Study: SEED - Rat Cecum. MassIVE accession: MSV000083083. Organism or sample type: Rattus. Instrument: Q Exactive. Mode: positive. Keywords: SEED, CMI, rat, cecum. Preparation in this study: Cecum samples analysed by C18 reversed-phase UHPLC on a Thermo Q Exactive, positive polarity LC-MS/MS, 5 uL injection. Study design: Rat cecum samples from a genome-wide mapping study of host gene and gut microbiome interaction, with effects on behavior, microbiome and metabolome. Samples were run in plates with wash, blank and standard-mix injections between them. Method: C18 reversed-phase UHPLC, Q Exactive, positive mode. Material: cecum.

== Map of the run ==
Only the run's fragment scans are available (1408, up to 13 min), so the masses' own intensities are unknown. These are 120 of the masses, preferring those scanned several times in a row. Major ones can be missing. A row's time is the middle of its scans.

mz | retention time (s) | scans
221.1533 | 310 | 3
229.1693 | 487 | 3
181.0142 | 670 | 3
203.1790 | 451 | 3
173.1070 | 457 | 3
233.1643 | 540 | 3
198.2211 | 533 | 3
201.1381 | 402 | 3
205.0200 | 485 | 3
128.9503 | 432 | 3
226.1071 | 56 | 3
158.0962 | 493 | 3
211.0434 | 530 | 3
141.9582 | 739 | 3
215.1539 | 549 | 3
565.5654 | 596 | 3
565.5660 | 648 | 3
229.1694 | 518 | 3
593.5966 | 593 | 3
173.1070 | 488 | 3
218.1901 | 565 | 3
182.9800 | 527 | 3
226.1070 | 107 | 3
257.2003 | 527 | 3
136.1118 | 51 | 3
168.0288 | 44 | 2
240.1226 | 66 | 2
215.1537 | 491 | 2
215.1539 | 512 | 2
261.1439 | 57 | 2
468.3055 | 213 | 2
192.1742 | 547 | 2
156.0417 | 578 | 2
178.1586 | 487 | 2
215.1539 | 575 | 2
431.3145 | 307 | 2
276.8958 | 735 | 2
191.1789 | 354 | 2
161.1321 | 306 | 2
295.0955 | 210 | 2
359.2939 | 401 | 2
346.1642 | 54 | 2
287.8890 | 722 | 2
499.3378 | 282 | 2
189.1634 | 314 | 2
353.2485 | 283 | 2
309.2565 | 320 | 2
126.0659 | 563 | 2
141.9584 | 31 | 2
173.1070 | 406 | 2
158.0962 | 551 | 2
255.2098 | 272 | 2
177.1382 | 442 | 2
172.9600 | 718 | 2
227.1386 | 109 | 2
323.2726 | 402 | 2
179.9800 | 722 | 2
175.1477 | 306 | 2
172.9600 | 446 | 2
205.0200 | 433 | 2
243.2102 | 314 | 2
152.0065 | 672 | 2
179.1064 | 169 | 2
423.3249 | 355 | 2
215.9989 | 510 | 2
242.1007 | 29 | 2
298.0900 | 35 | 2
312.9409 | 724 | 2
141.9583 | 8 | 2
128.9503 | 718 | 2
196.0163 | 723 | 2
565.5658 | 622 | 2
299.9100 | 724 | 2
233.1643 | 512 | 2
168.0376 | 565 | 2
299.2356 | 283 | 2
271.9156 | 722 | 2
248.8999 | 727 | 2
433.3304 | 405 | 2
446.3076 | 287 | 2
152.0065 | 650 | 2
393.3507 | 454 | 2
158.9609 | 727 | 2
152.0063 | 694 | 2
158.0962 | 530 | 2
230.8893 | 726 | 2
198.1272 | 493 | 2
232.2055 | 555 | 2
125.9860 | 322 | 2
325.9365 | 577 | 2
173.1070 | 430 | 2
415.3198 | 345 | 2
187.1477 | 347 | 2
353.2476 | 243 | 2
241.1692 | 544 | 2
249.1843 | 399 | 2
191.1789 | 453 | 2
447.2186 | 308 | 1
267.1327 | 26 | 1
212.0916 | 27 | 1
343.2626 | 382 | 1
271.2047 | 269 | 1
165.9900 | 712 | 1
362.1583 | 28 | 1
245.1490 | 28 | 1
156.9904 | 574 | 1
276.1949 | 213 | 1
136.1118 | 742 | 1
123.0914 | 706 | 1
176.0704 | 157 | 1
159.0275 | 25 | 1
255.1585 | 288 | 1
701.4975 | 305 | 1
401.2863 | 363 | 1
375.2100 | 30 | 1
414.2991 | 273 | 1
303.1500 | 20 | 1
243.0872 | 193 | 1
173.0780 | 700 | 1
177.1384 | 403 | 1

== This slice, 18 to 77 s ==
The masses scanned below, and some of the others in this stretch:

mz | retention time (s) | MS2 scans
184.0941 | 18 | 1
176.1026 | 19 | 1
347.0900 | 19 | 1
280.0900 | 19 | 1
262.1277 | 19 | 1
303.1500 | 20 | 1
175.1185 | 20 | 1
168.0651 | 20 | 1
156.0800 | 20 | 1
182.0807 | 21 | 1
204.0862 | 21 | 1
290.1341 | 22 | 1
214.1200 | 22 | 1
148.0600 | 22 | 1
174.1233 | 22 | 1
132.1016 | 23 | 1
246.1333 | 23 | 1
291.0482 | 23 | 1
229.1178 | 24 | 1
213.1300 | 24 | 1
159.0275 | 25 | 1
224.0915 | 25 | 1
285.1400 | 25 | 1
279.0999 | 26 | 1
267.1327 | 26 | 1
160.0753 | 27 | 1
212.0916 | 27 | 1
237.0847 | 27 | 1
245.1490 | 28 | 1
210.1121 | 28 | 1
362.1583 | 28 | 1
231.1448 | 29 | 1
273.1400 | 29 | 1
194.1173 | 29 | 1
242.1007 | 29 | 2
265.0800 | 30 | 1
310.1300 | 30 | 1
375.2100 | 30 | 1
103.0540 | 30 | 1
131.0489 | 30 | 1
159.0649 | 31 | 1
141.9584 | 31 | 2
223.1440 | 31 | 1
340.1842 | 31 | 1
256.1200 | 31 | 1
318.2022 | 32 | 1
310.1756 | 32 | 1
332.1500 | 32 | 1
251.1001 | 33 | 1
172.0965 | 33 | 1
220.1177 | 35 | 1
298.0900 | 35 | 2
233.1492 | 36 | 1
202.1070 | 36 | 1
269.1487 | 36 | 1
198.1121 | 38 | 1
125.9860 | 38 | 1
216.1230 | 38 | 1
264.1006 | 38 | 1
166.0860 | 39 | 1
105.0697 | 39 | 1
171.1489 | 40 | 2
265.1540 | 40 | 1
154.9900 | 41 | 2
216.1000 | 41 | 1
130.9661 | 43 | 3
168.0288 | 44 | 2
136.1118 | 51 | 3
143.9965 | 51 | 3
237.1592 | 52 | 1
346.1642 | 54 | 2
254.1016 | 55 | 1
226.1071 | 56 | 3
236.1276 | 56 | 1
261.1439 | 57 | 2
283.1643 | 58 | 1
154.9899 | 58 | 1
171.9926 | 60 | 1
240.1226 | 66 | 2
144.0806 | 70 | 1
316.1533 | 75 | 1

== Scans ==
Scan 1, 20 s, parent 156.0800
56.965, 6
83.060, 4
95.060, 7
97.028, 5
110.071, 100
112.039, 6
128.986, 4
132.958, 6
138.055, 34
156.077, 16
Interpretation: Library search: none. No confident formula.

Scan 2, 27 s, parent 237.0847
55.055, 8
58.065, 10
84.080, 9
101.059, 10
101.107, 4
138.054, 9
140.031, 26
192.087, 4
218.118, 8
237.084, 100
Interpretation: Best ion formula, uncertain: C9H14N2NaO4+. Likely class: Carboxylic acids and derivatives.
Peak assignments:
55.055 C4H7+
58.065 C3H8N+
84.080 C5H10N+
101.059 C5H9O2+
101.107 C5H13N2+
140.031 C4H7NNaO3+ loss of C5H7NO
237.084 C9H14N2NaO4+ (precursor)

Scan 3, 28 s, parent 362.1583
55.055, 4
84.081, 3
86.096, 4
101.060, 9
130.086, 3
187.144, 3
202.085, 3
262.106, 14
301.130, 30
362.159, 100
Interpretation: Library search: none. No confident formula. Small ions: 130.086 C6H12NO2+, 101.060 C5H9O2+, 86.096 C5H12N+, 84.081 C5H10N+, 55.055 C4H7+.

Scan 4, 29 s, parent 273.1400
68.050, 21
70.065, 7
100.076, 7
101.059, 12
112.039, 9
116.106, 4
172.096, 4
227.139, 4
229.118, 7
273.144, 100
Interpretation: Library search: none. No confident formula. Small ions: 116.106 C6H14NO+, 101.059 C5H9O2+, 100.076 C5H10NO+, 70.065 C4H8N+, 68.050 C4H6N+.

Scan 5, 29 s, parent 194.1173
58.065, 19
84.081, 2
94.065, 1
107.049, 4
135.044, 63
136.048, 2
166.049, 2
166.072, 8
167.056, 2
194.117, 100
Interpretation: [M]+ of C11H16NO2; best candidate, uncertain: (4-carboxyphenyl)methyl-trimethylazanium, C[N+](C)(C)Cc1ccc(C(=O)O)cc1.
Peak assignments:
58.065 C3H8N+
107.049 C7H7O+ loss of C4H9NO
135.044 C8H7O2+ loss of C3H9N
194.117 C11H16NO2+ (precursor)
Candidates for C11H16NO2 [M]+, with the chance of each:
(4-carboxyphenyl)methyl-trimethylazanium, C[N+](C)(C)Cc1ccc(C(=O)O)cc1: 57%
(3-carboxyphenyl)methyl-trimethylazanium, C[N+](C)(C)Cc1cccc(C(=O)O)c1: 6%
something else: 37%

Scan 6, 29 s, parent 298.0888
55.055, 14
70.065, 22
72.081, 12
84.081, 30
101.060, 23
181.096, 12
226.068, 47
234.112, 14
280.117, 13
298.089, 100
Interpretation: Best ion formula, uncertain: C11H17NNaO7+.
Peak assignments:
55.055 C4H7+
70.065 C4H8N+
72.081 C4H10N+
84.081 C5H10N+
101.060 C5H9O2+
226.068 C8H13NNaO5+ loss of C3H4O2
298.089 C11H17NNaO7+ (precursor)
Candidates for C11H17NO7 [M+Na]+, with the chance of each:
CC(O)=NC1C2OCC(O2)C(O)C1OC(C)C(=O)O: 14%
something else: 86%

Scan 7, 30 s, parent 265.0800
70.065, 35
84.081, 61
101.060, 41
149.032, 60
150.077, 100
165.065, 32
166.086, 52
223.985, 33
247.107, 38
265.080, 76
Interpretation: Ion formula C10H14N2NaO5+; adduct and structure open. Likely class: Pyrimidine nucleosides.
Peak assignments:
70.065 C4H8N+
84.081 C5H10N+
101.060 C5H9O2+
149.032 C5H6N2NaO2+
165.065 C8H9N2O2+
166.086 C9H12NO2+ loss of CH2NNaO3
265.080 C10H14N2NaO5+ (precursor)

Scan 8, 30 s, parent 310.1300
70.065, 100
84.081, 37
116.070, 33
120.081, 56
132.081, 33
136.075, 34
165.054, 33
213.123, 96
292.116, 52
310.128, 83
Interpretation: Best ion formula, uncertain: C15H20NO6+.
Peak assignments:
70.065 C4H8N+
84.081 C5H10N+
116.070 C5H10NO2+
120.081 C8H10N+
132.081 C9H10N+
136.075 C8H10NO+
165.054 C9H9O3+
310.128 C15H20NO6+ (precursor)

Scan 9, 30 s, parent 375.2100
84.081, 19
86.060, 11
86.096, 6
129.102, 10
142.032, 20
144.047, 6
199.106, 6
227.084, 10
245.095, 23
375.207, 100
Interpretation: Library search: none. No confident formula. Small ions: 129.102 C6H13N2O+, 86.096 C5H12N+, 86.060 C4H8NO+, 84.081 C5H10N+.

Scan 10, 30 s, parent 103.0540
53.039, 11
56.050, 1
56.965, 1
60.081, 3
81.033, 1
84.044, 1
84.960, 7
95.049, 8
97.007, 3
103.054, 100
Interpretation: Ion formula C8H7+; adduct and structure open. This scan alone may not settle the call.

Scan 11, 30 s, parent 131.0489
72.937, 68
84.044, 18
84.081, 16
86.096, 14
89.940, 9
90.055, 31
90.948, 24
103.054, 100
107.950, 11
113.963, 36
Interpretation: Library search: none. No confident formula. Mass differences fit CO to 103.054. Small ions: 103.054 C8H7+, 84.081 C5H10N+.

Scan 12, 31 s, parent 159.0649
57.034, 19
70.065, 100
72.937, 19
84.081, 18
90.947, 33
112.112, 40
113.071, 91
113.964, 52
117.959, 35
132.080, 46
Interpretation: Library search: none. No confident formula. Small ions: 113.071 C5H9N2O+, 57.034 C3H5O+.

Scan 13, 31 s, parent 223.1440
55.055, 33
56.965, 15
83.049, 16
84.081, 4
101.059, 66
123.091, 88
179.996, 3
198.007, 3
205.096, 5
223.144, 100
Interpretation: Best ion formula, uncertain: C12H19N2O2+.
Peak assignments:
55.055 C4H7+
83.049 C5H7O+
84.081 C5H10N+
101.059 C5H9O2+
123.091 C7H11N2+
223.144 C12H19N2O2+ (precursor)

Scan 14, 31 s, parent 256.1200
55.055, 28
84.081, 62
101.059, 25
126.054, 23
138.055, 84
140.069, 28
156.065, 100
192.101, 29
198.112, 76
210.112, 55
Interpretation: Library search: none. No confident formula. Small ions: 84.081 C5H10N+, 55.055 C4H7+.

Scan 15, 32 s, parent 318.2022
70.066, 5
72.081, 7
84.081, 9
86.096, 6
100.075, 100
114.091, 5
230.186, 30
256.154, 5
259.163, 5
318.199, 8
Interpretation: C14H28N3O5+; most likely C14H27N3O5 as [M+H]+. No structure assigned.
Peak assignments:
70.066 C4H8N+
72.081 C4H10N+
84.081 C5H10N+
86.096 C5H12N+
100.075 C5H10NO+
114.091 C6H12NO+
230.186 C11H24N3O2+ loss of C3H4O3
256.154 C13H22NO4+ loss of CH6N2O
318.199 C14H28N3O5+ (precursor)

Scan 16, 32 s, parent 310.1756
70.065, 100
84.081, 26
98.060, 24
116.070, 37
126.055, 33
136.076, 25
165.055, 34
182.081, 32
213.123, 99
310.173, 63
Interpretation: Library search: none. Ranked ion formulas (unconfirmed): C15H24N3O4+, score 0.65. If right, neutral C15H23N3O4, [M+H]+. If C15H24N3O4+: peaks explained: 213.123 C10H17N2O3+, 182.081 C9H12NO3+, 165.055 C9H9O3+, 136.076 C8H10NO+, 126.055 C6H8NO2+, 116.070 C5H10NO2+, 98.060 C5H8NO+, 84.081 C5H10N+, 70.065 C4H8N+.

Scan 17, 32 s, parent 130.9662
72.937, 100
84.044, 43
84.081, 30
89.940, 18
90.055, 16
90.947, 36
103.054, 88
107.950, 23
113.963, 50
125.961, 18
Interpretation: Reads as inorganic or metal-containing ion.

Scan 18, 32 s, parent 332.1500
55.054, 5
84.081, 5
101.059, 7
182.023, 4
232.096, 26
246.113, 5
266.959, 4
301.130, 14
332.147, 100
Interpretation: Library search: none. No confident formula. Small ions: 101.059 C5H9O2+, 84.081 C5H10N+, 55.054 C4H7+.

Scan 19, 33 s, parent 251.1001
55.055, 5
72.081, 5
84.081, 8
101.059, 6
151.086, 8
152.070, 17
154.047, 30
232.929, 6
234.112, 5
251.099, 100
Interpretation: Best ion formula, uncertain: C10H16N2NaO4+.
Peak assignments:
55.055 C4H7+
72.081 C4H10N+
84.081 C5H10N+
101.059 C5H9O2+
151.086 C8H11N2O+
152.070 C8H10NO2+ loss of C2H6NNaO2
154.047 C5H9NNaO3+ loss of C5H7NO
251.099 C10H16N2NaO4+ (precursor)

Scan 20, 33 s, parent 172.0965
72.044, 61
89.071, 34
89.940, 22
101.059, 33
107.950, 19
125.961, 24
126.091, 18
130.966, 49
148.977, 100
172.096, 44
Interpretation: Best ion formula, uncertain: C8H14NO3+. Another ion of the same compound would help confirm this. Much of the strong signal is not assigned to this ion.

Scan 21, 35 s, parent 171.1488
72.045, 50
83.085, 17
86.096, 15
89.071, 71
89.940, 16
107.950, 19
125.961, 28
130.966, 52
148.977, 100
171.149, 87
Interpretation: Best ion formula, uncertain: C9H19N2O+.

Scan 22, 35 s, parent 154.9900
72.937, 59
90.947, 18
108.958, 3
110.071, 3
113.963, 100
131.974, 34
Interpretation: Reads as inorganic or metal-containing ion.

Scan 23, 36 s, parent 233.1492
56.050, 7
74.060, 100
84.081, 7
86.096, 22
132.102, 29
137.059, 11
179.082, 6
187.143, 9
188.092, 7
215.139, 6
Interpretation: C10H21N2O4+; most likely C10H20N2O4 as [M+H]+. No structure assigned. Likely class: Carboxylic acids and derivatives.
Peak assignments:
56.050 C3H6N+
74.060 C3H8NO+
84.081 C5H10N+
86.096 C5H12N+
132.102 C6H14NO2+
137.059 C8H9O2+
187.143 C9H19N2O2+ loss of CH2O2
215.139 C10H19N2O3+ loss of H2O

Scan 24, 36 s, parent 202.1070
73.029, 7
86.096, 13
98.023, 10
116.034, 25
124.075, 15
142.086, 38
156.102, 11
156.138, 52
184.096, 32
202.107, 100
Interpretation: Likely pantothenic acid, CC(C)(CO)C(O)C(=O)NCCC(=O)O (C9H17NO5, [M+H-H2O]+). Likely class: Organooxygen compounds.
Peak assignments:
73.029 C3H5O2+
86.096 C5H12N+
98.023 C4H4NO2+
116.034 C4H6NO3+ from *C(=O)NCCC(=O)O
124.075 C7H10NO+ loss of C2H6O3
142.086 C7H12NO2+ loss of C2H4O2
156.102 C8H14NO2+ loss of CH2O2
184.096 C9H14NO3+ loss of H2O
202.107 C9H16NO4+ (precursor)
Candidates for C9H17NO5 [M+H-H2O]+, with the chance of each:
pantothenic acid, CC(C)(CO)C(O)C(=O)NCCC(=O)O: 81%
something else: 19%

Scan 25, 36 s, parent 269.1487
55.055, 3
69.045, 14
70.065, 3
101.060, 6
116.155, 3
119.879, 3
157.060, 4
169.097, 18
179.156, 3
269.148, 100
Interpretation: Best ion formula, uncertain: C13H21N2O4+. This scan alone may not settle the call.
Peak assignments:
55.055 C4H7+
69.045 C3H5N2+
70.065 C4H8N+
101.060 C5H9O2+
157.060 C6H9N2O3+
169.097 C8H13N2O2+
269.148 C13H21N2O4+ (precursor)
Candidates for C13H21N2O4 [M]+, with the chance of each:
O=C(O)CCCCn1cc[n+](CCCCC(=O)O)c1 (in silico): 10%
something else: 90%

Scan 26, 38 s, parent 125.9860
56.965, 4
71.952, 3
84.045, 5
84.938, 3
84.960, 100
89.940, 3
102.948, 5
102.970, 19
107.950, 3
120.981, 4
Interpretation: Reads as calcium adduct ion (CaC3H4NO2+).

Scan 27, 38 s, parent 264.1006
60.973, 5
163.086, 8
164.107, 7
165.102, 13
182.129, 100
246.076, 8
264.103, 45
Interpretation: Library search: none. Ranked ion formulas (unconfirmed): C9H18N3O4S+, score 0.54. If C9H18N3O4S+: assigned ions: 182.129 C9H16N3O+, 165.102 C9H13N2O+, 163.086 C9H11N2O+, 60.973 CHOS+.

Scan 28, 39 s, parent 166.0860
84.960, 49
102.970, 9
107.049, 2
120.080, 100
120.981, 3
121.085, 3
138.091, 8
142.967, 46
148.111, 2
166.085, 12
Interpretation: Likely Phenylalanine, NC(Cc1ccccc1)C(=O)O (C9H11NO2, [M+H]+). Likely class: Carboxylic acids and derivatives.
Peak assignments:
120.080 C8H10N+ phenylalanine immonium
138.091 C8H12NO+ loss of CO
166.085 C9H12NO2+ (precursor)
Candidates for C9H11NO2 [M+H]+, with the chance of each:
Phenylalanine, NC(Cc1ccccc1)C(=O)O: 85%
something else: 15%

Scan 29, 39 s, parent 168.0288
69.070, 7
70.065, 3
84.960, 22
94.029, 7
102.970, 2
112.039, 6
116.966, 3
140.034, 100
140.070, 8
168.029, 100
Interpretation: Tentatively 2,6-Pyridinedicarboxylic acid, O=C(O)c1cccc(C(=O)O)n1 or a related isomer (C7H5NO4, [M+H]+).
Peak assignments:
94.029 C5H4NO+ loss of C2H2O3
112.039 C5H6NO2+ loss of C2O2
140.034 C6H6NO3+ loss of CO
168.029 C7H6NO4+ (precursor)
Candidates for C7H5NO4 [M+H]+, with the chance of each:
2,6-Pyridinedicarboxylic acid, O=C(O)c1cccc(C(=O)O)n1: 49%
Lutidinic acid, O=C(O)c1ccnc(C(=O)O)c1: 6%
6-formyl-4-oxo-1H-pyridine-2-carboxylic acid, O=Cc1cc(=O)cc(C(=O)O)[nH]1: 3%
6-formyl-5-hydroxypyridine-2-carboxylic acid, O=Cc1nc(C(=O)O)ccc1O: 3%
something else: 39%

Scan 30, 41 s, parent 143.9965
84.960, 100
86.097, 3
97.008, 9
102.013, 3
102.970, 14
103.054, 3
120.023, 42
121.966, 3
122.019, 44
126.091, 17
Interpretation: Reads as inorganic or metal-containing ion. This scan alone may not settle the call.

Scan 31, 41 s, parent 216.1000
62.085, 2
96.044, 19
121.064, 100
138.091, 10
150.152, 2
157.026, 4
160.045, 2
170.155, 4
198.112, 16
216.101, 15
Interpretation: C13H14NO2+; most likely C13H13NO2 as [M+H]+. No structure assigned.
Peak assignments:
96.044 C5H6NO+
121.064 C8H9O+ loss of C5H5NO
216.101 C13H14NO2+ (precursor)

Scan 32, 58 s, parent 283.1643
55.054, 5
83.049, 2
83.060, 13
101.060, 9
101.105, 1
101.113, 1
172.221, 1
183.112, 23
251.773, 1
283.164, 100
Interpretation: Best ion formula, uncertain: C14H23N2O4+.
Peak assignments:
55.054 C4H7+
83.049 C5H7O+
83.060 C4H7N2+
101.060 C5H9O2+
183.112 C9H15N2O2+
283.164 C14H23N2O4+ (precursor)
Candidates for C14H23N2O4 [M]+, with the chance of each:
Cc1n(CCCCC(=O)O)cc[n+]1CCCCC(=O)O (in silico): 16%
something else: 84%

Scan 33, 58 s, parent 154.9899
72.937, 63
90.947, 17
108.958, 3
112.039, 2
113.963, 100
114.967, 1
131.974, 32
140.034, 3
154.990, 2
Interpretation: Reads as inorganic or metal-containing ion.

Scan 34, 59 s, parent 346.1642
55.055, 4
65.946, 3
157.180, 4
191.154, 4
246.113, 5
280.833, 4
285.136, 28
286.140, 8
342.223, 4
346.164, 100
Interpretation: Best ion formula, uncertain: C19H24NO5+.
Peak assignments:
55.055 C4H7+
285.136 C17H19NO3+•
346.164 C19H24NO5+ (precursor)
Candidates for C19H23NO5 [M+H]+, with the chance of each:
CCCN1C(=O)C(=Cc2cccc(OC)c2OC)C(C(=O)OC)=C1C: 22%
CCCN1C(=O)C(=Cc2ccc(OC)c(OC)c2)C(C(=O)OC)=C1C: 11%
something else: 67%

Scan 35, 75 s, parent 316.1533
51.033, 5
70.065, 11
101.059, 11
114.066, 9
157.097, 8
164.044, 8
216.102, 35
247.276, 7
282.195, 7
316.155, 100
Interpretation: Ion formula C18H22NO4+; adduct and structure open. This scan alone may not settle the call.
Peak assignments:
70.065 C4H8N+
101.059 C5H9O2+
216.102 C13H14NO2+
316.155 C18H22NO4+ (precursor)

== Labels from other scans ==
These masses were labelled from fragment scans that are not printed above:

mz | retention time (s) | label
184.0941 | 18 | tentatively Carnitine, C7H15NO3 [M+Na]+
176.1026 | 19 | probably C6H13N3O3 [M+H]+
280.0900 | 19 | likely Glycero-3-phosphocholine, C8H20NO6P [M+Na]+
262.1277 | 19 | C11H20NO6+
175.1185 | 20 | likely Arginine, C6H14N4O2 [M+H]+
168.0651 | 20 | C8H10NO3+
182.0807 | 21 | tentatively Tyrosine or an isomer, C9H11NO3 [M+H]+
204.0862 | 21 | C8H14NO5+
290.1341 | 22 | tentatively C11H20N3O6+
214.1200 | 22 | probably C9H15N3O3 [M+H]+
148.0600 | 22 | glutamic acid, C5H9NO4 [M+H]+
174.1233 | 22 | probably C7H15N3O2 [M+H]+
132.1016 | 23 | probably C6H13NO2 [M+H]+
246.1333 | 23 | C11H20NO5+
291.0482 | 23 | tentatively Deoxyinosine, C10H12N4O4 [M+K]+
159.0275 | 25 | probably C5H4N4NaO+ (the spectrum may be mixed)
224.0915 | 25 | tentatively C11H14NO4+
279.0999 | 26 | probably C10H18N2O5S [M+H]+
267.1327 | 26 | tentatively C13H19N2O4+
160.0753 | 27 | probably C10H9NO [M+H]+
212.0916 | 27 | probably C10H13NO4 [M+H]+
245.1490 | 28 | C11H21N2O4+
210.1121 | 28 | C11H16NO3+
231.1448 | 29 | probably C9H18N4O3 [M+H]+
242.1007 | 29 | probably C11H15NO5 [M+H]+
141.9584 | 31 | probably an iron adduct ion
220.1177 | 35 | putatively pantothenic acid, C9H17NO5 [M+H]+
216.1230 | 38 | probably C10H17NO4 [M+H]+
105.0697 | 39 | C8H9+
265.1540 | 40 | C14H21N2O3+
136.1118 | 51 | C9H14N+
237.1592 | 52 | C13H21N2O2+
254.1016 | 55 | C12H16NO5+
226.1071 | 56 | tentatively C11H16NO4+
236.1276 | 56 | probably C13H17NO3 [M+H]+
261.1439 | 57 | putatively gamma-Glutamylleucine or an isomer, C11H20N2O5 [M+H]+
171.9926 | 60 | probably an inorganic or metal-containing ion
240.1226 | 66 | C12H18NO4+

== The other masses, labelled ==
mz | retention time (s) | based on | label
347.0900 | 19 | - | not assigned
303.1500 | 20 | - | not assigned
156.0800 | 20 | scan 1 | not assigned
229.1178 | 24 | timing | probably [M+NH4]+ of the molecule that gives 212.0916 (C10H13NO4)
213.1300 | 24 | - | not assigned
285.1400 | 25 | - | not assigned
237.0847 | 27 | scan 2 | tentatively C9H14N2NaO4+
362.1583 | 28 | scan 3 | not assigned
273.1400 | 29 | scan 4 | not assigned
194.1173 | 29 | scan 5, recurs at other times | tentatively (4-carboxyphenyl)methyl-trimethylazanium, C11H16NO2 [M]+, usually a lab contaminant (perhaps background, or a peak's tail)
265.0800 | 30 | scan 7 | C10H14N2NaO5+
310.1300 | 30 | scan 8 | tentatively C15H20NO6+
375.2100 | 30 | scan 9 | not assigned
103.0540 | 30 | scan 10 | probably C8H7+
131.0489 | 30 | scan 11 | not assigned
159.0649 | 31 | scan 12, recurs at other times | not assigned (perhaps background, or a peak's tail)
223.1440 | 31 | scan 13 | tentatively C12H19N2O2+
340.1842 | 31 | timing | probably [M+Na]+ of the molecule that gives 318.2022 (C14H27N3O5)
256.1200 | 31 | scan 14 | not assigned
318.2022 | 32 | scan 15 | probably C14H27N3O5 [M+H]+
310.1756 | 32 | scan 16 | not assigned
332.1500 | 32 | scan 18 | not assigned
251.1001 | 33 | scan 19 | tentatively C10H16N2NaO4+
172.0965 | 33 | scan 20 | tentatively C8H14NO3+ (the spectrum may be mixed)
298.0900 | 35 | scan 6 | tentatively C11H17NNaO7+
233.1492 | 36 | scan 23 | probably C10H20N2O4 [M+H]+
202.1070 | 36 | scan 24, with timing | probably [M+H-H2O]+ of the molecule that gives 220.1177 (putatively pantothenic acid)
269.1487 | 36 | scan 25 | tentatively C13H21N2O4+
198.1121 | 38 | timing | probably [M+H-H2O]+ of the molecule that gives 216.1230 (C10H17NO4)
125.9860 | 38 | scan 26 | probably a calcium adduct ion
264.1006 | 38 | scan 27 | not assigned
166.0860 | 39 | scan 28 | likely Phenylalanine, C9H11NO2 [M+H]+
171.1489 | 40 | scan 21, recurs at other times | tentatively C9H19N2O+ (perhaps background, or a peak's tail)
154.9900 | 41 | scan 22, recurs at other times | probably an inorganic or metal-containing ion (perhaps background, or a peak's tail)
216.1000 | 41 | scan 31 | probably C13H13NO2 [M+H]+
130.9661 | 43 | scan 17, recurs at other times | probably an inorganic or metal-containing ion (perhaps background, or a peak's tail)
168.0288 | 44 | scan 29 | tentatively 2,6-Pyridinedicarboxylic acid or an isomer, C7H5NO4 [M+H]+
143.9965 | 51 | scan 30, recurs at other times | probably an inorganic or metal-containing ion (perhaps background, or a peak's tail)
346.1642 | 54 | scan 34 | tentatively C19H24NO5+
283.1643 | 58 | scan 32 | tentatively C14H23N2O4+
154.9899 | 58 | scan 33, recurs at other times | probably an inorganic or metal-containing ion (perhaps background, or a peak's tail)
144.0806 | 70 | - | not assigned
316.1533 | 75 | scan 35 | probably C18H22NO4+

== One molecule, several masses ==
- At 27 s, 2 masses probably come from one molecule, C10H13NO4: 212.0916 [M+H]+ and 229.1178 [M+NH4]+.
- At 32 s, 2 masses probably come from one molecule, C14H27N3O5: 318.2022 [M+H]+ and 340.1842 [M+Na]+.
- At 35 s, 2 masses probably come from one molecule, putatively pantothenic acid (C9H17NO5): 220.1177 [M+H]+ and 202.1070 [M+H-H2O]+.
- At 38 s, 2 masses probably come from one molecule, C10H17NO4: 216.1230 [M+H]+ and 198.1121 [M+H-H2O]+.